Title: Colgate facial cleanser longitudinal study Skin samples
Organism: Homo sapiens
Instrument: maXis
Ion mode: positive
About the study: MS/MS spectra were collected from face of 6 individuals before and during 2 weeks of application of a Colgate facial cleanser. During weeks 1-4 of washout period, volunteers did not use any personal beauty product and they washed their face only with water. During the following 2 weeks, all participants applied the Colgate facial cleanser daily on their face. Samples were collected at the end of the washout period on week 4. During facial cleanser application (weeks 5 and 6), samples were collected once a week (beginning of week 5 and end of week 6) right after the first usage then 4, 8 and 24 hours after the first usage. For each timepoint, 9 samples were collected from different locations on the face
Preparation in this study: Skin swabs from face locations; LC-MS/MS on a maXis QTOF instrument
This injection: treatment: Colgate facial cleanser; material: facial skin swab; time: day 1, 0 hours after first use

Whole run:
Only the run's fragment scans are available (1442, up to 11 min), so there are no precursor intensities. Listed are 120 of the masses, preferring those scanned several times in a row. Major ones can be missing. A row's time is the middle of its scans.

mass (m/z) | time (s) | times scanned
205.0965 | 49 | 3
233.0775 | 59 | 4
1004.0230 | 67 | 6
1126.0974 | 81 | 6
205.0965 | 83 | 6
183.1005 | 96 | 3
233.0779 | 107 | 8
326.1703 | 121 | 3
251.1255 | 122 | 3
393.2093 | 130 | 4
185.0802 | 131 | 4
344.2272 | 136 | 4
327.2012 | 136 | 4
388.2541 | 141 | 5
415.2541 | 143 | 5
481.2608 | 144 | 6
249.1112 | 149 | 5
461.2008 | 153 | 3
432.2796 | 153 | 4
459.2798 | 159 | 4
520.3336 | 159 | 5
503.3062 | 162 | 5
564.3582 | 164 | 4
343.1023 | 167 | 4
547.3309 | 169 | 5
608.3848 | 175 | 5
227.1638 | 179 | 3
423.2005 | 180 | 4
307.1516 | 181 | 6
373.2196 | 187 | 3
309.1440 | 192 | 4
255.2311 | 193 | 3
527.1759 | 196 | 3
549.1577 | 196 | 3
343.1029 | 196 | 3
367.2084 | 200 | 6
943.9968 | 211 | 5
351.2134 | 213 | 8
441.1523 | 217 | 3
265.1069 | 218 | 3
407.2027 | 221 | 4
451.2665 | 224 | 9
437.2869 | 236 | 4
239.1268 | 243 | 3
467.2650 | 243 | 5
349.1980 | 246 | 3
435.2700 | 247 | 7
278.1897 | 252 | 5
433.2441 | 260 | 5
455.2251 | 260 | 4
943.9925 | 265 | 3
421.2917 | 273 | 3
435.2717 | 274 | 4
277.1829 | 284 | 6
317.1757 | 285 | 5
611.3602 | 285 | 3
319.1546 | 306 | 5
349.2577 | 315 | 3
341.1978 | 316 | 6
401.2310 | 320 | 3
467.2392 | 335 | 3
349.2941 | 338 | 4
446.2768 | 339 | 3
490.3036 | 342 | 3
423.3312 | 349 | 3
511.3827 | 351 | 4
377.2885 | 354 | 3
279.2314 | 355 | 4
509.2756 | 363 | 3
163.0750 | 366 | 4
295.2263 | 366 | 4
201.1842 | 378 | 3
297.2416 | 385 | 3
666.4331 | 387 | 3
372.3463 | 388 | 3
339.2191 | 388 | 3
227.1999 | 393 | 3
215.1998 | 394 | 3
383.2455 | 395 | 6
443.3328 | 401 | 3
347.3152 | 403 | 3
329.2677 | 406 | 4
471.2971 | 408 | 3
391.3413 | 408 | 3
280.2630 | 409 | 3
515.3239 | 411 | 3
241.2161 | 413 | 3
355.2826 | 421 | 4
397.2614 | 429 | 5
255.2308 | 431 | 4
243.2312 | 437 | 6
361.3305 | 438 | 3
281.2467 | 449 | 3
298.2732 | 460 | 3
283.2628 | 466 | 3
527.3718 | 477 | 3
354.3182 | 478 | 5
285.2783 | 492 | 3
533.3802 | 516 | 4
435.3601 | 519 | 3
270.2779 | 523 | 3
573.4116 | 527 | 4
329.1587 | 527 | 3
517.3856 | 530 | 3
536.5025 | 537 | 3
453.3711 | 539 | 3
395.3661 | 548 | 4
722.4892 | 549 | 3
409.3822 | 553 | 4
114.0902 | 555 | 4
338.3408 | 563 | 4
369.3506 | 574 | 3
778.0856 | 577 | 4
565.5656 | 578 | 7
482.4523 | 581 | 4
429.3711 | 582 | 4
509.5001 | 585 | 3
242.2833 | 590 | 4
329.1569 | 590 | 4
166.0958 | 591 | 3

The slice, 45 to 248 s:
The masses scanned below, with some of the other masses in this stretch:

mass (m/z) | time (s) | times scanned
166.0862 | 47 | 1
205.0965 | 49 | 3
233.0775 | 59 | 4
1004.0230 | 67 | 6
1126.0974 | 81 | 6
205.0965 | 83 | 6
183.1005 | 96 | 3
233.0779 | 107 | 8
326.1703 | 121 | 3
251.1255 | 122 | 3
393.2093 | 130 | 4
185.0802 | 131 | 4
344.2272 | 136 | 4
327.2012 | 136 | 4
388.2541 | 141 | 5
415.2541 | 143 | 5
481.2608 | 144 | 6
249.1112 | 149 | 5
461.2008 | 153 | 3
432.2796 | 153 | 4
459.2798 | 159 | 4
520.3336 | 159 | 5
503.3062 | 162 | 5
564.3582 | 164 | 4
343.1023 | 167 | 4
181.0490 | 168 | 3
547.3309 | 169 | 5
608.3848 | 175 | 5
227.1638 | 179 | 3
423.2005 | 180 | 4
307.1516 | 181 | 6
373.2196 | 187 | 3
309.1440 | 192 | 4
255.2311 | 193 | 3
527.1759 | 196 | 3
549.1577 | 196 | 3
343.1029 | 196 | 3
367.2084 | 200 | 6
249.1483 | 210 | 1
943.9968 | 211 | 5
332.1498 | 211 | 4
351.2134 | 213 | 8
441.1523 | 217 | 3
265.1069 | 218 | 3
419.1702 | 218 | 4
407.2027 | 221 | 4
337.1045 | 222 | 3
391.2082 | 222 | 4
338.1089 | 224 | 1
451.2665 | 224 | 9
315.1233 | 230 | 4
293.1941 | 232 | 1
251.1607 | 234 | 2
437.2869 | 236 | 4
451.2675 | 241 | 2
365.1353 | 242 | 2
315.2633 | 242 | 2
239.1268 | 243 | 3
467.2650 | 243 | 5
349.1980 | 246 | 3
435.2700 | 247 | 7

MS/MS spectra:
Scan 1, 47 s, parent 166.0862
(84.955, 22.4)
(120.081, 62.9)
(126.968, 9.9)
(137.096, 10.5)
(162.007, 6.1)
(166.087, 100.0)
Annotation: C9H12NO2+; most likely C9H11NO2 as [M+H]+. No structure assigned.
Chance of each structure for C9H11NO2 [M+H]+: 0.12 Phenylalanine, NC(Cc1ccccc1)C(=O)O; 0.88 other
Annotated peaks: m/z 166.087 C9H12NO2+ precursor; m/z 120.081 C8H10N+ loss of CH2O2

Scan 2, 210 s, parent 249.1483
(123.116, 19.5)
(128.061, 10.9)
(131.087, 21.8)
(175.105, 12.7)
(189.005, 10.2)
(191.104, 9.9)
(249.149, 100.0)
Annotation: Ion formula C15H21O3+; adduct and structure open.
Annotated peaks: m/z 249.149 C15H21O3+ precursor; m/z 131.087 C10H11+ loss of C5H10O3; m/z 123.116 C9H15+ loss of C6H6O3

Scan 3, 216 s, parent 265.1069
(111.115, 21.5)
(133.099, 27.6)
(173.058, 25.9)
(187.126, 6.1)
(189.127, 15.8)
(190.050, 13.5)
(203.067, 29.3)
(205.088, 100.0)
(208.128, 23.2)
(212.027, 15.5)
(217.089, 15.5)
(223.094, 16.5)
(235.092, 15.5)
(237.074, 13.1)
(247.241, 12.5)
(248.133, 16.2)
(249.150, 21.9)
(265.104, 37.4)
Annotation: Best ion formula, uncertain: C14H17O5+.

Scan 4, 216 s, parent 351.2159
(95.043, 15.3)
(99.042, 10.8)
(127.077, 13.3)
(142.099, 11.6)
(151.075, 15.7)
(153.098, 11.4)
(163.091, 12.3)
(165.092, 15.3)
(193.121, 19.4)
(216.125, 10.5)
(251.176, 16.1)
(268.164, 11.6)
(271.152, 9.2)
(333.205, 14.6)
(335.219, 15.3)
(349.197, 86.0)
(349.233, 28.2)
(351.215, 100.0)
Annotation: Best ion formula, uncertain: C20H31O5+. This scan alone may not settle the call.

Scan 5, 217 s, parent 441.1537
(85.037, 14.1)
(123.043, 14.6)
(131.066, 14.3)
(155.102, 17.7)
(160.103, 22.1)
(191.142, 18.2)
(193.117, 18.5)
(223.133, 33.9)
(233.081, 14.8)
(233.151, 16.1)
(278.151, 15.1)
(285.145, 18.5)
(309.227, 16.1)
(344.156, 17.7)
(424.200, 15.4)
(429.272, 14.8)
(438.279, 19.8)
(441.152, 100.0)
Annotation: Best ion formula, uncertain: C22H26NaO8+. This scan alone may not settle the call.

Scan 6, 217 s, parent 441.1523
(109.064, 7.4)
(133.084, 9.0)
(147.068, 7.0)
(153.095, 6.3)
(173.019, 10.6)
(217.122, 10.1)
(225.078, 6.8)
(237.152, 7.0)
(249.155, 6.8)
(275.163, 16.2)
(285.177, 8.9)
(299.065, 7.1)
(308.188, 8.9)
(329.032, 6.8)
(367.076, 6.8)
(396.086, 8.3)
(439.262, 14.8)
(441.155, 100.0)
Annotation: Best ion formula, uncertain: C22H26NaO8+. This scan alone may not settle the call.

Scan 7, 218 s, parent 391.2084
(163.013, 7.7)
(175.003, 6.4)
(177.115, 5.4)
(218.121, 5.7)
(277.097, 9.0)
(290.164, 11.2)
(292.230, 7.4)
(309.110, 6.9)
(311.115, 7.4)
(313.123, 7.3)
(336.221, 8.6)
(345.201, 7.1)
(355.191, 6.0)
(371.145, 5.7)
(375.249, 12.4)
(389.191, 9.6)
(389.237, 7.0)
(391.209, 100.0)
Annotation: Best ion formula, uncertain: C20H32NaO6+. This scan alone may not settle the call.

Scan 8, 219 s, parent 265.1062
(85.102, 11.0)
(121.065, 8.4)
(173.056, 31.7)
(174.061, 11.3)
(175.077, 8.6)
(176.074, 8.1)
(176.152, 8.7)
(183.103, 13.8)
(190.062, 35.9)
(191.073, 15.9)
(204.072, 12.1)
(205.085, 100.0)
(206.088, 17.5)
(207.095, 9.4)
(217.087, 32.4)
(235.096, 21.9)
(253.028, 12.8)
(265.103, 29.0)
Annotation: Ion formula C14H17O5+; adduct and structure open. This scan alone may not settle the call.
Chance of each structure for C14H16O5 [M+H]+: 0.12 COC(=O)C1=C(O)CCc2c1ccc(OC)c2OC; 0.03 2-(3,4-dimethoxyphenyl)-4-methoxy-2,3-dihydropyran-6-one, COC1=CC(=O)OC(c2ccc(OC)c(OC)c2)C1; 0.85 other
Annotated peaks: m/z 235.096 C13H15O4+ loss of CH2O; m/z 217.087 C13H13O3+ loss of CH4O2; m/z 205.085 C12H13O3+ loss of C2H4O2; m/z 183.103 C10H15O3+ loss of C4H2O2; m/z 121.065 C8H9O+ loss of C6H8O4; m/z 85.102 C6H13+ loss of C8H4O5

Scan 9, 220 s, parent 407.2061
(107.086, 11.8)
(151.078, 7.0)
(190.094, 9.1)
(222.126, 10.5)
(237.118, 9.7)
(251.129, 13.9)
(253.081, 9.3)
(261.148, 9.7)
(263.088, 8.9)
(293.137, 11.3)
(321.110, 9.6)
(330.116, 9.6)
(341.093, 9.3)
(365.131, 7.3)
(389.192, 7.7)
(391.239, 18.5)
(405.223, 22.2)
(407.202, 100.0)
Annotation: Precursor loses C6H10O4 to 261.148. Small ions: 107.086 C8H11+.

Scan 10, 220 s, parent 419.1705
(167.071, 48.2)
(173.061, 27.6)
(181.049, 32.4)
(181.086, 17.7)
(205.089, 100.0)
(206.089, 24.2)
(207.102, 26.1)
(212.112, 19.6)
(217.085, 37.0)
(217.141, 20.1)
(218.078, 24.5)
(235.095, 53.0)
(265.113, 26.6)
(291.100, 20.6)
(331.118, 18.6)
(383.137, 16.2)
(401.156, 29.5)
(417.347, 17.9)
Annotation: Ion formula C22H27O8+; adduct and structure open.

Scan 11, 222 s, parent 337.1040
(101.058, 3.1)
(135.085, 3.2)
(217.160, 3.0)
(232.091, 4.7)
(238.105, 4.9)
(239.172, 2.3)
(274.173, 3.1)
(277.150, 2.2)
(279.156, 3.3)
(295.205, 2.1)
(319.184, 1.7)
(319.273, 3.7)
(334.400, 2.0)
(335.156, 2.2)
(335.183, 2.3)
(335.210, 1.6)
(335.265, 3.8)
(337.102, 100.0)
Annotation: Best ion formula, uncertain: C18H18NaO5+. Another ion of the same compound would help confirm this.

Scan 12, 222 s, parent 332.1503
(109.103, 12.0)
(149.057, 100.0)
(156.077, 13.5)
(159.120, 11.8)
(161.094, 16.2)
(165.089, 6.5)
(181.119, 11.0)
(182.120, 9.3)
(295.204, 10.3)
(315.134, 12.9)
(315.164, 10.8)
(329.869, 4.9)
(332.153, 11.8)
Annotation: Best ion formula, uncertain: C18H22NO5+. This scan alone may not settle the call. Much of the strong signal is not assigned to this ion.

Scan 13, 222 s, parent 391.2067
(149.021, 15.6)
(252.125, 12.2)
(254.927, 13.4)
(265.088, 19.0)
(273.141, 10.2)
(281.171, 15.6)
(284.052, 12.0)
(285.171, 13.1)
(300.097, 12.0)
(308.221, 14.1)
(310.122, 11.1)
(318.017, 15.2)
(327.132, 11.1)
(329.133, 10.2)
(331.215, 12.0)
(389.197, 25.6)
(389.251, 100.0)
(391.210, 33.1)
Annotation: Best ion formula, uncertain: C20H32NaO6+. This scan alone may not settle the call. Much of the strong signal is not assigned to this ion.

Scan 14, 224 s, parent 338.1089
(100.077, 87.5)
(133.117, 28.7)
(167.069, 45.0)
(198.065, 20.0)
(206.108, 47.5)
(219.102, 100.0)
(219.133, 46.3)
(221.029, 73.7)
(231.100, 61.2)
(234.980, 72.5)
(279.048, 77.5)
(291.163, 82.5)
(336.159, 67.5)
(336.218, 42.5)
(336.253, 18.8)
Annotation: Best ion formula, uncertain: C13H16N5O6+.

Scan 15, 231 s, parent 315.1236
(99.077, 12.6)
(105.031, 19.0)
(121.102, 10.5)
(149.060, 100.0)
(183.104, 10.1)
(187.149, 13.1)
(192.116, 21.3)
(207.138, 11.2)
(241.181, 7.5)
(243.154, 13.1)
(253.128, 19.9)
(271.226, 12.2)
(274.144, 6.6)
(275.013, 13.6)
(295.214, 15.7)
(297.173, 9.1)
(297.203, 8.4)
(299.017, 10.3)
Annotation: Tentatively Diethylene glycol dibenzoate, O=C(OCCOCCOC(=O)c1ccccc1)c1ccccc1 (C18H18O5, [M+H]+).

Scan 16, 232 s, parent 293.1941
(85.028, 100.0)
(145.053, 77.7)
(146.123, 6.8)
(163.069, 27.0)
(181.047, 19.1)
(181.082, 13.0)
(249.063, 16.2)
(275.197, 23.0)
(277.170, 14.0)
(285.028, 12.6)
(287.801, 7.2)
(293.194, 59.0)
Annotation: Tentatively Octyl beta-D-glucopyranoside, CCCCCCCCOC1OC(CO)C(O)C(O)C1O or a related isomer (C14H28O6, [M+H]+).

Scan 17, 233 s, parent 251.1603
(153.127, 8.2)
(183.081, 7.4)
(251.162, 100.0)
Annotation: Best ion formula, uncertain: C13H24NaO3+. This scan alone may not settle the call.
Annotated peaks: m/z 251.162 C13H24NaO3+ precursor; m/z 153.127 C10H17O+ loss of C3H7NaO2

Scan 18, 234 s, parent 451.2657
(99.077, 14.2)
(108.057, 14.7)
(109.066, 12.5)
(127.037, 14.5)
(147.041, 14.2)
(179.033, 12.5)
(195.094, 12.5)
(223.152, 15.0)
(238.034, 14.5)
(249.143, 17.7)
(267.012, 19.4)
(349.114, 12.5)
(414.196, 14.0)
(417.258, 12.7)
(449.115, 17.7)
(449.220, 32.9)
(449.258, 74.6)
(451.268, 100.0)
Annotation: Small ions: 109.066 C7H9O+.

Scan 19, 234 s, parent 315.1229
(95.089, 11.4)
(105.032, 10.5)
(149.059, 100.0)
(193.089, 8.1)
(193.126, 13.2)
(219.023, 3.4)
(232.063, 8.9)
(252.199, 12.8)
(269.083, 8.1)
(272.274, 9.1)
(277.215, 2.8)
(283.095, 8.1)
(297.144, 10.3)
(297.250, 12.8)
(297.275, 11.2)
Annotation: Best ion formula, uncertain: C18H19O5+.
Chance of each structure for C18H18O5 [M+H]+: 0.43 Diethylene glycol dibenzoate, O=C(OCCOCCOC(=O)c1ccccc1)c1ccccc1; 0.57 other
Annotated peaks: m/z 283.095 C17H15O4+ loss of CH4O; m/z 149.059 C9H9O2+ loss of C9H10O3; m/z 105.032 C7H5O+

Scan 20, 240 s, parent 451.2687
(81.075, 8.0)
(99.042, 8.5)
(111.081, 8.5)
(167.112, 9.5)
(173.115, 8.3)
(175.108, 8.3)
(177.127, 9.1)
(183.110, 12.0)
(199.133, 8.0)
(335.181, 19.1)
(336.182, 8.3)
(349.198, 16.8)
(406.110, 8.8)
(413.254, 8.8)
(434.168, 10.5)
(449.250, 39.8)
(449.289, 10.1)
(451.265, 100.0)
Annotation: Small ions: 111.081 C7H11O+.

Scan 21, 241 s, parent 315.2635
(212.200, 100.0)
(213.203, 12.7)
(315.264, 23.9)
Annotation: Tentatively 2-[3-(decanoylamino)propyl-dimethylazaniumyl]acetate, CCCCCCCCCC(=O)NCCC[N+](C)(C)CC(=O)[O-] (C17H34N2O3, [M+H]+).
Chance of each structure for C17H34N2O3 [M+H]+: 0.54 2-[3-(decanoylamino)propyl-dimethylazaniumyl]acetate, CCCCCCCCCC(=O)NCCC[N+](C)(C)CC(=O)[O-]; 0.46 other
Annotated peaks: m/z 315.264 C17H35N2O3+ precursor; m/z 212.200 C13H26NO+ loss of C4H9NO2

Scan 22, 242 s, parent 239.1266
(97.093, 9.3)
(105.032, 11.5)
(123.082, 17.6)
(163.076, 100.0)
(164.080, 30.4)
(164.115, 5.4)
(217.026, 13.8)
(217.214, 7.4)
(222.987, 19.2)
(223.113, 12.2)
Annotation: C13H19O4+; most likely C13H18O4 as [M+H]+. No structure assigned. This scan alone may not settle the call.
Chance of each structure for C13H18O4 [M+H]+: 0.17 1-(2-hydroxypropoxy)propan-2-yl benzoate, CC(O)COCC(C)OC(=O)c1ccccc1; 0.08 1-(1-hydroxypropan-2-yloxy)propan-2-yl benzoate, CC(CO)OCC(C)OC(=O)c1ccccc1; 0.08 2-(2-hydroxypropoxy)propyl benzoate, CC(O)COC(C)COC(=O)c1ccccc1; 0.05 3-(3-hydroxypropoxy)propyl benzoate, O=C(OCCCOCCCO)c1ccccc1; 0.04 2-(1-hydroxypropan-2-yloxy)propyl benzoate, CC(CO)OC(C)COC(=O)c1ccccc1; 0.58 other
Annotated peaks: m/z 163.076 C10H11O2+ loss of C3H8O2; m/z 105.032 C7H5O+ loss of C6H14O3

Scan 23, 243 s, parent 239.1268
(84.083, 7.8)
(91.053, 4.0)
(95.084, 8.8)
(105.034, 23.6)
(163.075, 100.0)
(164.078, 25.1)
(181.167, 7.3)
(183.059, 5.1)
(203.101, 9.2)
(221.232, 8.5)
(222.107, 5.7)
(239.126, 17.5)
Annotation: C13H19O4+; most likely C13H18O4 as [M+H]+. No structure assigned. This scan alone may not settle the call.
Chance of each structure for C13H18O4 [M+H]+: 0.17 1-(2-hydroxypropoxy)propan-2-yl benzoate, CC(O)COCC(C)OC(=O)c1ccccc1; 0.08 1-(1-hydroxypropan-2-yloxy)propan-2-yl benzoate, CC(CO)OCC(C)OC(=O)c1ccccc1; 0.08 2-(2-hydroxypropoxy)propyl benzoate, CC(O)COC(C)COC(=O)c1ccccc1; 0.05 3-(3-hydroxypropoxy)propyl benzoate, O=C(OCCCOCCCO)c1ccccc1; 0.04 2-(1-hydroxypropan-2-yloxy)propyl benzoate, CC(CO)OC(C)COC(=O)c1ccccc1; 0.58 other
Annotated peaks: m/z 239.126 C13H19O4+ precursor; m/z 163.075 C10H11O2+ loss of C3H8O2; m/z 105.034 C7H5O+ loss of C6H14O3; m/z 95.084 C7H11+ loss of C6H8O4; m/z 91.053 C7H7+ loss of C6H12O4

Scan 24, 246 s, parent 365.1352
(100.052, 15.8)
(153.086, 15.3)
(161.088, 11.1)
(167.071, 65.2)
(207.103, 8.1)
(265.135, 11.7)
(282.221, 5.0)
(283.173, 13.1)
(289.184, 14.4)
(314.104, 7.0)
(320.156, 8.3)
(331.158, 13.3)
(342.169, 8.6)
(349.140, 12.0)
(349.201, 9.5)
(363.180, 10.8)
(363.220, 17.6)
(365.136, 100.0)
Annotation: Best ion formula, uncertain: C20H22NaO5+. Another ion of the same compound would help confirm this.

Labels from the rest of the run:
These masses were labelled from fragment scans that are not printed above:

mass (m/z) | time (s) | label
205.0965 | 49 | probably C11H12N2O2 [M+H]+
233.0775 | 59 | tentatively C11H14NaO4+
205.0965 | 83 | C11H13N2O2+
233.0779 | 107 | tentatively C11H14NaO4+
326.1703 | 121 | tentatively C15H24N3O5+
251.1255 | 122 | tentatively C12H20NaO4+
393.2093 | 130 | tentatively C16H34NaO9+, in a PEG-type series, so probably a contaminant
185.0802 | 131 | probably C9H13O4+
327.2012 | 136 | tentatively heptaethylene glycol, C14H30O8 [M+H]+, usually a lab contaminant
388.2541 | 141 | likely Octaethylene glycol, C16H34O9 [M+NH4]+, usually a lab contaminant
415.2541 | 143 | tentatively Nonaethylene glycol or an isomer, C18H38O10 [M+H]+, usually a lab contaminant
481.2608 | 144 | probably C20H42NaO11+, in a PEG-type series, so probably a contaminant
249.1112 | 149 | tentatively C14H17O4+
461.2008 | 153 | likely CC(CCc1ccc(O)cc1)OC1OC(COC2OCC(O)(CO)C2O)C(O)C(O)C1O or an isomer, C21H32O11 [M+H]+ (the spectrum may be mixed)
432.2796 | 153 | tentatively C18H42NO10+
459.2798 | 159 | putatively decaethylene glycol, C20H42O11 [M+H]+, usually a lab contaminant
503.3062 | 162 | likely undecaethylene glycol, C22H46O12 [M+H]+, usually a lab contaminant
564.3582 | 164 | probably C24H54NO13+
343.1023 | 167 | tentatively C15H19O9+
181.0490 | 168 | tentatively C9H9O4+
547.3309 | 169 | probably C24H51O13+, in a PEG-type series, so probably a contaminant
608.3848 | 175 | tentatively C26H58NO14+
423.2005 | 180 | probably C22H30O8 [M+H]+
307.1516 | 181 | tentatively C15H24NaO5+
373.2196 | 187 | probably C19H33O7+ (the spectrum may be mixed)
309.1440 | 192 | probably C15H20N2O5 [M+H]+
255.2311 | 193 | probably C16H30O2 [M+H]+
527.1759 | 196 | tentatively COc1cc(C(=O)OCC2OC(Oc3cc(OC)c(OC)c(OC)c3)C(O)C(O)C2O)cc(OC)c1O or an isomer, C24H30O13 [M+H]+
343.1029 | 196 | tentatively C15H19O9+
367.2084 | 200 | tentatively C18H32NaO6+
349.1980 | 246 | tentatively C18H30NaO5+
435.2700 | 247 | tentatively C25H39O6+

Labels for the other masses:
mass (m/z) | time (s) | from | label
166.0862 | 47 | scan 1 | probably C9H11NO2 [M+H]+
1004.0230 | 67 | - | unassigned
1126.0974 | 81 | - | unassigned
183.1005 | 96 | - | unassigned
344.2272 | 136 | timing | probably [M+NH4]+ of the molecule that gives 327.2012 (tentatively heptaethylene glycol), usually a lab contaminant
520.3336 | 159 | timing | probably [M+NH4]+ of the molecule that gives 503.3062 (likely undecaethylene glycol), usually a lab contaminant
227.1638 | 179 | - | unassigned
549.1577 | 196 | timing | probably [M+Na]+ of the molecule that gives 527.1759 (C24H30O13)
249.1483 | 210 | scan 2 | C15H21O3+
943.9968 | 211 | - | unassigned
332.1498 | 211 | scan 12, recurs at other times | tentatively C18H22NO5+ (the spectrum may be mixed) (perhaps background, or a peak's tail)
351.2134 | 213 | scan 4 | tentatively C20H31O5+
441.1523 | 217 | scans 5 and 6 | tentatively C22H26NaO8+
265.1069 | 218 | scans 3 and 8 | tentatively C14H17O5+
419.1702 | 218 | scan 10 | probably C22H27O8+
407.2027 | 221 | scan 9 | unassigned
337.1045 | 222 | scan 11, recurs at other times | tentatively C18H18NaO5+ (perhaps background, or a peak's tail)
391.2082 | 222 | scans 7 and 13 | tentatively C20H32NaO6+
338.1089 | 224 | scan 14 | tentatively C13H16N5O6+
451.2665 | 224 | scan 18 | unassigned
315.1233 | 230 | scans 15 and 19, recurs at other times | tentatively Diethylene glycol dibenzoate, C18H18O5 [M+H]+, usually a lab contaminant (perhaps background, or a peak's tail)
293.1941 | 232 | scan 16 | tentatively Octyl beta-D-glucopyranoside or an isomer, C14H28O6 [M+H]+, usually a lab contaminant
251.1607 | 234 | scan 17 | tentatively C13H24NaO3+
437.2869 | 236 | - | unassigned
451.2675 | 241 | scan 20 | unassigned
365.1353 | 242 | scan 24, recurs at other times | tentatively C20H22NaO5+ (perhaps background, or a peak's tail)
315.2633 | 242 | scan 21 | tentatively 2-[3-(decanoylamino)propyl-dimethylazaniumyl]acetate, C17H34N2O3 [M+H]+, usually a lab contaminant
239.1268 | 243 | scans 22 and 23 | probably C13H18O4 [M+H]+
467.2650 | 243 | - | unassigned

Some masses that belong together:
- At 136 s, 2 masses probably come from one molecule, tentatively heptaethylene glycol (C14H30O8), usually a lab contaminant: 327.2012 [M+H]+ and 344.2272 [M+NH4]+.
- At 162 s, 2 masses probably come from one molecule, likely undecaethylene glycol (C22H46O12), usually a lab contaminant: 503.3062 [M+H]+ and 520.3336 [M+NH4]+.
- At 196 s, 2 masses probably come from one molecule, tentatively COc1cc(C(=O)OCC2OC(Oc3cc(OC)c(OC)c(OC)c3)C(O)C(O)C2O)cc(OC)c1O or an isomer (C24H30O13): 527.1759 [M+H]+ and 549.1577 [M+Na]+.